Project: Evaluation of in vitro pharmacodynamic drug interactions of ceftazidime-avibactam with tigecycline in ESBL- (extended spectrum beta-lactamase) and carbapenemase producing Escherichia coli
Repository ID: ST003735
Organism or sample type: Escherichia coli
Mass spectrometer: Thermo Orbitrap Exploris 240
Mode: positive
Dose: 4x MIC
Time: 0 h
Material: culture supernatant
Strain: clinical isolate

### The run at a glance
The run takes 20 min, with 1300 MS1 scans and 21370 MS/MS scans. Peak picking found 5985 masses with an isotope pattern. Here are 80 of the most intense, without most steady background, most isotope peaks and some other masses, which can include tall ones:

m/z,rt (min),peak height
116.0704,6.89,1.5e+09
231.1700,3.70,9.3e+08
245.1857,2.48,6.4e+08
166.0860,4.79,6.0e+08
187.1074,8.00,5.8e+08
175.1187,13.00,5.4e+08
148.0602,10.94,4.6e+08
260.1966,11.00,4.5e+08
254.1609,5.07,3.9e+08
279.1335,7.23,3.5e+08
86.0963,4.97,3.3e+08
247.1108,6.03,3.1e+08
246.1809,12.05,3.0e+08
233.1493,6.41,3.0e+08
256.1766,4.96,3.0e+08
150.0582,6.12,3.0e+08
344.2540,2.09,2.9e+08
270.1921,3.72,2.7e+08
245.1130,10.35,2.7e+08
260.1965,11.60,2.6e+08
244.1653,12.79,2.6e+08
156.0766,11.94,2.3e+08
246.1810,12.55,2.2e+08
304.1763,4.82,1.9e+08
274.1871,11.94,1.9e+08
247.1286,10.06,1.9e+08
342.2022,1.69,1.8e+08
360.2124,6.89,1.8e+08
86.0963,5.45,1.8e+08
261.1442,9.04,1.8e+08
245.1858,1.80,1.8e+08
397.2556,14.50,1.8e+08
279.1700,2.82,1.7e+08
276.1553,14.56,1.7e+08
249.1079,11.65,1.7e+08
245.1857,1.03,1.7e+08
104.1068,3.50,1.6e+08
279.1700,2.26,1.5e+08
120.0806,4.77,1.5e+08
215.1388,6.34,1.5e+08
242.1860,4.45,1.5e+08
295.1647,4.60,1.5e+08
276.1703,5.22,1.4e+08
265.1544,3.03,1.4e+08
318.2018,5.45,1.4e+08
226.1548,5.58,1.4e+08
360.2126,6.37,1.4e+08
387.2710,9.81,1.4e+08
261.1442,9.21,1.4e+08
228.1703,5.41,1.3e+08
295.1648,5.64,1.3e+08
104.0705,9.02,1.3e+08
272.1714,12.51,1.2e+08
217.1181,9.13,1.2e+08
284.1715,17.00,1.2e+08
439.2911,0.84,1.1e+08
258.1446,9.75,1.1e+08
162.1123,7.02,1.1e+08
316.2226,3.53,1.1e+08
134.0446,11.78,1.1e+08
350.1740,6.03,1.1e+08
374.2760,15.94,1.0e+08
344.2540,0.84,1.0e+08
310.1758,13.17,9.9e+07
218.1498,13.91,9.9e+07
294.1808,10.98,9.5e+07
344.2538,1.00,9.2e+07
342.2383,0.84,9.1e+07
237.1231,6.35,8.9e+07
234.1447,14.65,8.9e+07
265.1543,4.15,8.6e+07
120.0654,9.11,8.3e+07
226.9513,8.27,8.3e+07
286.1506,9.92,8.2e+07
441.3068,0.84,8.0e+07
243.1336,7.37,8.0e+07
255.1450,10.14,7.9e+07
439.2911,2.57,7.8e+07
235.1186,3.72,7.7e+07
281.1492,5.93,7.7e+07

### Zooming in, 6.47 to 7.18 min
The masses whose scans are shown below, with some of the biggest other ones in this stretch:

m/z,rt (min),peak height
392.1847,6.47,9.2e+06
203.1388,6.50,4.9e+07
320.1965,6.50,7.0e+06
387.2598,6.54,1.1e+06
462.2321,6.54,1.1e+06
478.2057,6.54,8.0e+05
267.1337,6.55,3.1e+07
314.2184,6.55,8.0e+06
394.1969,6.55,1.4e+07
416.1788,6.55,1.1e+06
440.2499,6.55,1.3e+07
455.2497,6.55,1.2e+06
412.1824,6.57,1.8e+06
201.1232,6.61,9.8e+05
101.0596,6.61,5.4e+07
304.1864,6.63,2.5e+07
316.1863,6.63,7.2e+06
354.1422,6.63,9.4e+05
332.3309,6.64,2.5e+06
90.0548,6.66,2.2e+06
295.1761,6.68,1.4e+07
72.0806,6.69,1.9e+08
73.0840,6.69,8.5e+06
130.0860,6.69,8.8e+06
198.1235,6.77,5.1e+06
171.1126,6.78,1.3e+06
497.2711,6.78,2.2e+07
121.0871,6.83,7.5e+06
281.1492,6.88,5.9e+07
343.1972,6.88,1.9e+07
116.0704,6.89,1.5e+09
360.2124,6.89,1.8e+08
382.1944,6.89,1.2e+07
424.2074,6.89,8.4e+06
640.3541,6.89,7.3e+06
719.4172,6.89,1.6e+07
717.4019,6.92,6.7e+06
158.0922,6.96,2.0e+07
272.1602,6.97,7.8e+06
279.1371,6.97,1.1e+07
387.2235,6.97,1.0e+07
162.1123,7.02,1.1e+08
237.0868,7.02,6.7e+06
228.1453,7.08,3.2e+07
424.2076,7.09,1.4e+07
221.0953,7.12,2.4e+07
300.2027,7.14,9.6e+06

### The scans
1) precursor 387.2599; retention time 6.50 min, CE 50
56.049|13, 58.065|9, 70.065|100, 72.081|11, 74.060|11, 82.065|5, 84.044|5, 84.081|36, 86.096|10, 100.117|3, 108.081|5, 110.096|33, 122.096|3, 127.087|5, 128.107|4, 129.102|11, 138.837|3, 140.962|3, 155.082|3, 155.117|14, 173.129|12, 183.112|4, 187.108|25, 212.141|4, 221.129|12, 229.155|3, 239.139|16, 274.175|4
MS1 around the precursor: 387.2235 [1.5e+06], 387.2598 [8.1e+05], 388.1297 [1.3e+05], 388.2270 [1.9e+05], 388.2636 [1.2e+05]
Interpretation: Tentative composition C18H35N4O5+. Estimated probability 0.53. The spectrum may be mixed.
Peaks:
  56.049 = C3H6N+
  58.065 = C3H8N+
  70.065 = C4H8N+
  72.081 = C4H10N+
  74.060 = C3H8NO+
  82.065 = C5H8N+
  84.044 = C4H6NO+
  84.081 = C5H10N+
  86.096 = C5H12N+
  108.081 = C7H10N+
  110.096 = C7H12N+
  127.087 = C6H11N2O+
  129.102 = C6H13N2O+
  155.117 = C8H15N2O+
  173.129 = C8H17N2O2+
  183.112 = C9H15N2O2+
  187.108 = C8H15N2O3+
  239.139 = C12H19N2O3+ (loss of C6H16N2O2)

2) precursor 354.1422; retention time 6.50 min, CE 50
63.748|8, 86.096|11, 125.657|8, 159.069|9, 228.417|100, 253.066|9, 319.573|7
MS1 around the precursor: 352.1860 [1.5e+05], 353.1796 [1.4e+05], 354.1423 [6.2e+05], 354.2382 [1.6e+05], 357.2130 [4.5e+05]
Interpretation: Tentative composition C14H25KN3O5+. Another ion of the same compound would help confirm this. Some main peaks are unassigned, so the spectrum may be mixed.

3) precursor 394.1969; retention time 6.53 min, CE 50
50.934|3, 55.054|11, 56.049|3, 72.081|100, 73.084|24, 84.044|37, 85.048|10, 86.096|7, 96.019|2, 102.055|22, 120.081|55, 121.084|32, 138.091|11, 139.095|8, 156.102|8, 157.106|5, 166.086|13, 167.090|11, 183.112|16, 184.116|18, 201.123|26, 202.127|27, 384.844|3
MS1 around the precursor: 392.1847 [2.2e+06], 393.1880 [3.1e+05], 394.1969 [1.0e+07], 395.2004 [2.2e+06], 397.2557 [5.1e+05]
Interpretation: [M+H]+ of C19H27N3O6. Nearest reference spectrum Glu-Val-Phe, CC(C)C(NC(=O)C(N)CCC(=O)O)C(=O)NC(Cc1ccccc1)C(=O)O; the fit is partial, so an isomer is as likely.
Peaks:
  55.054 = C4H7+
  56.049 = C3H6N+
  72.081 = C4H10N+
  84.044 = C4H6NO+
  86.096 = C5H12N+
  102.055 = C4H8NO2+
  120.081 = C8H10N+
  138.091 = C8H12NO+
  156.102 = C8H14NO2+
  166.086 = C9H12NO2+
  183.112 = C9H15N2O2+
  201.123 = C9H17N2O3+ (loss of C10H11NO3)

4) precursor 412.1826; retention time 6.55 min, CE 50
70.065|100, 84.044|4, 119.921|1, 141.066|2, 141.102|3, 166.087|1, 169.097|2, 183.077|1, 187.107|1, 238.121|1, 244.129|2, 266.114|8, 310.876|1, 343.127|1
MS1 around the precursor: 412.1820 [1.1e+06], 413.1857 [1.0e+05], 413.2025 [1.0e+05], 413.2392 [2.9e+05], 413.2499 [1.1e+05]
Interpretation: Likely formula C17H25N5O7 ([M+H]+, ion C17H26N5O7+). Estimated probability 0.97. Class: Polypeptides.
Peaks:
  70.065 = C4H8N+
  84.044 = C4H6NO+
Chance of each structure for C17H25N5O7 [M+H]+:
  0.22 CC(NC(=O)C1CCCN1C(=O)CNC(=O)C1CCC(=O)N1)C(=O)NCC(=O)O (in silico)
  0.78 none of these

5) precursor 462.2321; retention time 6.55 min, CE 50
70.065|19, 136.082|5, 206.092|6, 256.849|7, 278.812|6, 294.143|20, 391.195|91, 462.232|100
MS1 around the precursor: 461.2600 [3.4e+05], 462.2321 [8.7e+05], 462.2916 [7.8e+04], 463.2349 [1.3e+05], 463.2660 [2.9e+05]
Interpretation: Likely formula C20H33N5O6 ([M+Na]+, ion C20H33N5NaO6+). Estimated probability 0.78.
Peaks:
  70.065 = C4H8N+
  206.092 = C10H12N3O2+
  391.195 = C17H28N4NaO5+ (loss of C3H5NO)
  462.232 = precursor

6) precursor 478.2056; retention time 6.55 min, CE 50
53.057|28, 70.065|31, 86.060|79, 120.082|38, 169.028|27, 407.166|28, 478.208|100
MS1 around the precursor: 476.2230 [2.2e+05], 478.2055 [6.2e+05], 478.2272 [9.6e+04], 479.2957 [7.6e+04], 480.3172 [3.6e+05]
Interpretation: Appears at about the same time as scan 5, and the two masses fit one molecule, C20H33N5O6, as [M+Na]+ there and [M+K]+ here. That would make the ion C20H33KN5O6+.
Peaks:
  70.065 = C4H8N+
  86.060 = C4H8NO+
  478.208 = precursor

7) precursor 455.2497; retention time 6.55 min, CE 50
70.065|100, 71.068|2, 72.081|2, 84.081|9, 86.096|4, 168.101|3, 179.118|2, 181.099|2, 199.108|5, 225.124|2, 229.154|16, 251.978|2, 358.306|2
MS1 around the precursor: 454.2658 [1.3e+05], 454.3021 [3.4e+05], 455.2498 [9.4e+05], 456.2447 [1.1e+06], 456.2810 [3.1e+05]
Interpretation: Likely formula C21H34N4O7 ([M+H]+, ion C21H35N4O7+). Estimated probability 0.98.
Peaks:
  70.065 = C4H8N+
  84.081 = C5H10N+
  86.096 = C5H12N+
  199.108 = C9H15N2O3+
  229.154 = C11H21N2O3+

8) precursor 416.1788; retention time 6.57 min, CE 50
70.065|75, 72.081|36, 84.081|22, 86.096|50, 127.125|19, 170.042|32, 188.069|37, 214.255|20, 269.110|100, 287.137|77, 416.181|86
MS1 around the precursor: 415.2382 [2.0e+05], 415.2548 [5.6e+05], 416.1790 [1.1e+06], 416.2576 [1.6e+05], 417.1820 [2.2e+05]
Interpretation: Comes out with scan 3, and together they fit one molecule, C19H27N3O6, as [M+H]+ there and [M+Na]+ here. Likely Glu-Val-Phe, CC(C)C(NC(=O)C(N)CCC(=O)O)C(=O)NC(Cc1ccccc1)C(=O)O or a close isomer (C19H27N3O6, [M+Na]+). Estimated probability 0.79.
Peaks:
  70.065 = C4H8N+
  72.081 = C4H10N+
  84.081 = C5H10N+
  86.096 = C5H12N+
  170.042 = C5H9NNaO4+
  188.069 = C9H11NNaO2+
  269.110 = C10H18N2NaO5+ (loss of C9H9NO)
  287.137 = C14H20N2NaO3+ (loss of C5H7NO3)
  416.181 = precursor

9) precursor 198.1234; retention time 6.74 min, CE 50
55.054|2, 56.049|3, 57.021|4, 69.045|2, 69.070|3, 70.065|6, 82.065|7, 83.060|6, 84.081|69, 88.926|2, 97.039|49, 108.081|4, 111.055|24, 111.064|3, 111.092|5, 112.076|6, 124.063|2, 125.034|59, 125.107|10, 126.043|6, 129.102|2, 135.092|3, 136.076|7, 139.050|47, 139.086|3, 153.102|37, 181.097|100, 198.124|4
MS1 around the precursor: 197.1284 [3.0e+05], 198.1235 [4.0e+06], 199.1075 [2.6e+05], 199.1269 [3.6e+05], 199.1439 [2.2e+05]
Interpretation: Ion formula C9H16N3O2+; adduct and structure open. Estimated probability 0.99.
Peaks:
  70.065 = C4H8N+ (loss of C5H8N2O2)
  82.065 = C5H8N+ (loss of C4H8N2O2)
  83.060 = C4H7N2+ (loss of C5H9NO2)
  84.081 = C5H10N+ (loss of C4H6N2O2)
  97.039 = C4H5N2O+ (loss of C5H11NO)
  111.055 = C5H7N2O+ (loss of C4H9NO)
  111.092 = C6H11N2+ (loss of C3H5NO2)
  112.076 = C6H10NO+ (loss of C3H6N2O)
  125.034 = C5H5N2O2+ (loss of C4H11N)
  125.107 = C7H13N2+ (loss of C2H3NO2)
  136.076 = C8H10NO+ (loss of CH6N2O)
  139.050 = C6H7N2O2+ (loss of C3H9N)
  153.102 = C8H13N2O+ (loss of CH3NO)
  181.097 = C9H13N2O2+ (loss of NH3)
  198.124 = precursor

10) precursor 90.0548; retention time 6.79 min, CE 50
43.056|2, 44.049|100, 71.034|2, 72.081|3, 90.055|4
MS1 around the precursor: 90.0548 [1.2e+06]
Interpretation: Ion formula C3H8NO2+; adduct and structure open. Estimated probability 1.00.
Peaks:
  44.049 = C2H6N+ (loss of CH2O2)
  90.055 = precursor
Chance of each structure for C3H7NO2 [M+H]+:
  0.05 Alanine, CC(N)C(=O)O
  0.05 Sarcosine, CNCC(=O)O
  0.04 beta-Alanine, NCCC(=O)O
  0.86 none of these

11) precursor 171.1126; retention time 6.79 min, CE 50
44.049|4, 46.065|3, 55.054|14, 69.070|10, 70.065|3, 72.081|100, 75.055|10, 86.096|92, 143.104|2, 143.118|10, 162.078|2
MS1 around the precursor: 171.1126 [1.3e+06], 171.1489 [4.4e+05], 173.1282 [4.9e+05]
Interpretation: Ion formula C8H15N2O2+; adduct and structure open. Estimated probability 1.00.
Peaks:
  44.049 = C2H6N+ (loss of C6H9NO2)
  55.054 = C4H7+ (loss of C4H8N2O2)
  69.070 = C5H9+ (loss of C3H6N2O2)
  72.081 = C4H10N+ (loss of C4H5NO2)
  75.055 = C2H7N2O+ (loss of C6H8O)
  86.096 = C5H12N+ (loss of C3H3NO2)
  143.118 = C7H15N2O+ (loss of CO)

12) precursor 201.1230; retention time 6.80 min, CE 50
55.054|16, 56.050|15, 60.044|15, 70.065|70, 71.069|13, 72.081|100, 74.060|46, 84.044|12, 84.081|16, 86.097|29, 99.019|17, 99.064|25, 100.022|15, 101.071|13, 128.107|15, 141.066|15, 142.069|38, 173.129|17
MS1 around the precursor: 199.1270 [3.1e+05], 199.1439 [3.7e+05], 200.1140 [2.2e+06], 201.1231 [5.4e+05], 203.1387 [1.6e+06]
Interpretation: Ion formula C9H17N2O3+; adduct and structure open. Estimated probability 1.00.
Peaks:
  55.054 = C4H7+ (loss of C5H10N2O3)
  56.050 = C3H6N+ (loss of C6H11NO3)
  60.044 = C2H6NO+ (loss of C7H11NO2)
  70.065 = C4H8N+ (loss of C5H9NO3)
  72.081 = C4H10N+ (loss of C5H7NO3)
  74.060 = C3H8NO+ (loss of C6H9NO2)
  84.044 = C4H6NO+ (loss of C5H11NO2)
  84.081 = C5H10N+ (loss of C4H7NO3)
  86.097 = C5H12N+ (loss of C4H5NO3)
  99.019 = C3H3N2O2+ (loss of C6H14O)
  101.071 = C4H9N2O+ (loss of C5H8O2)
  128.107 = C7H14NO+ (loss of C2H3NO2)
  141.066 = C6H9N2O2+ (loss of C3H8O)
  173.129 = C8H17N2O2+ (loss of CO)

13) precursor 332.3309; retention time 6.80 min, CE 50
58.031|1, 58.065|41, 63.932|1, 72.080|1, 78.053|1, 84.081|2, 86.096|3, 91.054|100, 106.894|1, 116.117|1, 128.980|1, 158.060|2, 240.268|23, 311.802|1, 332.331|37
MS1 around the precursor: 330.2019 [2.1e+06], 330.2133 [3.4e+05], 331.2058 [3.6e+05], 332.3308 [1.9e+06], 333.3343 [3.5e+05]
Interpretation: Ion formula C23H42N+; adduct and structure open. Estimated probability 1.00.
Peaks:
  58.065 = C3H8N+
  91.054 = C7H7+
  240.268 = C16H34N+ (loss of C7H8)
  332.331 = precursor

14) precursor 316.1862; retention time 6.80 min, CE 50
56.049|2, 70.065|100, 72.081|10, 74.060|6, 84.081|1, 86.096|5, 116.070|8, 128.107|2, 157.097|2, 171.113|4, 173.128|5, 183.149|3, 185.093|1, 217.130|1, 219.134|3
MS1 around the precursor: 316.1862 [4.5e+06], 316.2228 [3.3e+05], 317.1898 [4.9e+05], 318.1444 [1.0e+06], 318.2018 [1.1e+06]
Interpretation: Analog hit: Pro-ile | CCC(C)C(NC(=O)C1CCCN1)C(=O)O | [M+H]+ | delta +87.0320 | +C3H5NO2. 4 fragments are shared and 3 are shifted. So [M+H]+ of C14H25N3O5. The link is tentative.
Peaks:
  70.065 = C4H8N+
  72.081 = C4H10N+
  84.081 = C5H10N+
  86.096 = C5H12N+
  116.070 = C5H10NO2+
  157.097 = C7H13N2O2+ (loss of C7H13NO3)
  171.113 = C8H15N2O2+ (loss of C6H11NO3)
  173.128 = C8H17N2O2+ (loss of C6H9NO3)
  183.149 = C10H19N2O+ (loss of C4H7NO4)
  219.134 = C9H19N2O4+ (loss of C5H7NO)

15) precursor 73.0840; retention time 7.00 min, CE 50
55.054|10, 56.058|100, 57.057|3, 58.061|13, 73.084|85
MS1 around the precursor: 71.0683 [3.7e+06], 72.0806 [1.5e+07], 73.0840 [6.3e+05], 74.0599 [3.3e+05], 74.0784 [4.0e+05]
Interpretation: Ion formula C4H10N+; adduct and structure open. What was isolated is the M+1 isotope of that ion.

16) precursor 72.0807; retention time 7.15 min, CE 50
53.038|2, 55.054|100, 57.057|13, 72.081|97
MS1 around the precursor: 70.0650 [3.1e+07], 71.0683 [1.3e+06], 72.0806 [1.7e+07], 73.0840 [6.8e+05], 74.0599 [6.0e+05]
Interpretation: Ion formula C4H10N+; adduct and structure open. May be an in-source fragment. Estimated probability 1.00.
Peaks:
  55.054 = C4H7+ (loss of NH3)
  72.081 = precursor

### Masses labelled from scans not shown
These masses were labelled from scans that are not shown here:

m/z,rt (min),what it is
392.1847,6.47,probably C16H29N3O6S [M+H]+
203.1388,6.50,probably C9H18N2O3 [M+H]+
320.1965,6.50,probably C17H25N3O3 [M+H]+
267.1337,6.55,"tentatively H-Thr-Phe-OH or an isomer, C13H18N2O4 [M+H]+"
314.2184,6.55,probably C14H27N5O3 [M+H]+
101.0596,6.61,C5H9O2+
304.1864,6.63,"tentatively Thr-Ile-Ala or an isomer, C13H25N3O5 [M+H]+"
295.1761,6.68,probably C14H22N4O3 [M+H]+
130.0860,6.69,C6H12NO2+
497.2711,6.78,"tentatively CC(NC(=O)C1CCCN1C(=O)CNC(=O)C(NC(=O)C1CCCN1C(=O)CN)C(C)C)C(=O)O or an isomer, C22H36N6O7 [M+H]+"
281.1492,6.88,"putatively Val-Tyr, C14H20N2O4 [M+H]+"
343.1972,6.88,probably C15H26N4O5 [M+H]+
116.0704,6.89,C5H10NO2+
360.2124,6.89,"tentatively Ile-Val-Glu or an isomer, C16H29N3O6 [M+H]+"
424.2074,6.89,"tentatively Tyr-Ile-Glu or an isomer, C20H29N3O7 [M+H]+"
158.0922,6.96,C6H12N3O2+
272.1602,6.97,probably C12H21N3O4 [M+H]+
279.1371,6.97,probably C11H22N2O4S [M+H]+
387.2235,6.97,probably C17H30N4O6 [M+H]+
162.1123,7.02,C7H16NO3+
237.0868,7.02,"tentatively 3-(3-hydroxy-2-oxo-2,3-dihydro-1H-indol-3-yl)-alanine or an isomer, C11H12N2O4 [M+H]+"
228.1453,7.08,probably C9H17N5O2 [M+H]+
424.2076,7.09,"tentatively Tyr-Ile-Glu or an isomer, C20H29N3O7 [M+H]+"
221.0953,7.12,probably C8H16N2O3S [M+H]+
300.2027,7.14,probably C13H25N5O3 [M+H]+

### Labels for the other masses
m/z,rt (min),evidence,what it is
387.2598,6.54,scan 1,tentatively C18H35N4O5+ (the spectrum may be mixed)
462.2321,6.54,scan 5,probably C20H33N5O6 [M+Na]+
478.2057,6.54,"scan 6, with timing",probably [M+K]+ of the molecule that gives 462.2321 (C20H33N5O6)
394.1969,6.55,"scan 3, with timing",probably [M+H]+ of the molecule that gives 416.1788 (likely Glu-Val-Phe or an isomer)
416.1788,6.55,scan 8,"likely Glu-Val-Phe or an isomer, C19H27N3O6 [M+Na]+"
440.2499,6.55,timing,probably [M+H]+ of the molecule that gives 462.2321 (C20H33N5O6)
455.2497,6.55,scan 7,probably C21H34N4O7 [M+H]+
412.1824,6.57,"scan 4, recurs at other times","probably C17H25N5O7 [M+H]+ (perhaps background, or a peak's tail)"
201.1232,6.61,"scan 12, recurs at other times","C9H17N2O3+ (perhaps background, or a peak's tail)"
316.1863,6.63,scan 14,probably C14H25N3O5 [M+H]+
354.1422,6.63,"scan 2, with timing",probably [M+K]+ of the molecule that gives 316.1863 (C14H25N3O5)
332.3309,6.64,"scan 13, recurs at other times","C23H42N+ (perhaps background, or a peak's tail)"
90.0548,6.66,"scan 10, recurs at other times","C3H8NO2+ (perhaps background, or a peak's tail)"
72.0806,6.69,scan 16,C4H10N+
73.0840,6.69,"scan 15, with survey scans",probably an isotope peak of 72.0806
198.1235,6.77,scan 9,C9H16N3O2+
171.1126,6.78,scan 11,C8H15N2O2+
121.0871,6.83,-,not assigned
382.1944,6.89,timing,probably [M+Na]+ of the molecule that gives 360.2124 (tentatively Ile-Val-Glu or an isomer)
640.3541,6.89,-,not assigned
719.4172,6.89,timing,probably [2M+H]+ of the molecule that gives 360.2124 (tentatively Ile-Val-Glu or an isomer)
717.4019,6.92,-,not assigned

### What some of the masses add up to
- At 6.54 min, 3 masses probably come from one molecule, C20H33N5O6: 462.2321 [M+Na]+, 440.2499 [M+H]+ and 478.2057 [M+K]+.
- At 6.55 min, 2 masses probably come from one molecule, likely Glu-Val-Phe or an isomer (C19H27N3O6): 416.1788 [M+Na]+ and 394.1969 [M+H]+.
- At 6.63 min, 2 masses probably come from one molecule, C14H25N3O5: 316.1863 [M+H]+ and 354.1422 [M+K]+.
- At 6.89 min, 3 masses probably come from one molecule, tentatively Ile-Val-Glu or an isomer (C16H29N3O6): 360.2124 [M+H]+, 382.1944 [M+Na]+ and 719.4172 [2M+H]+.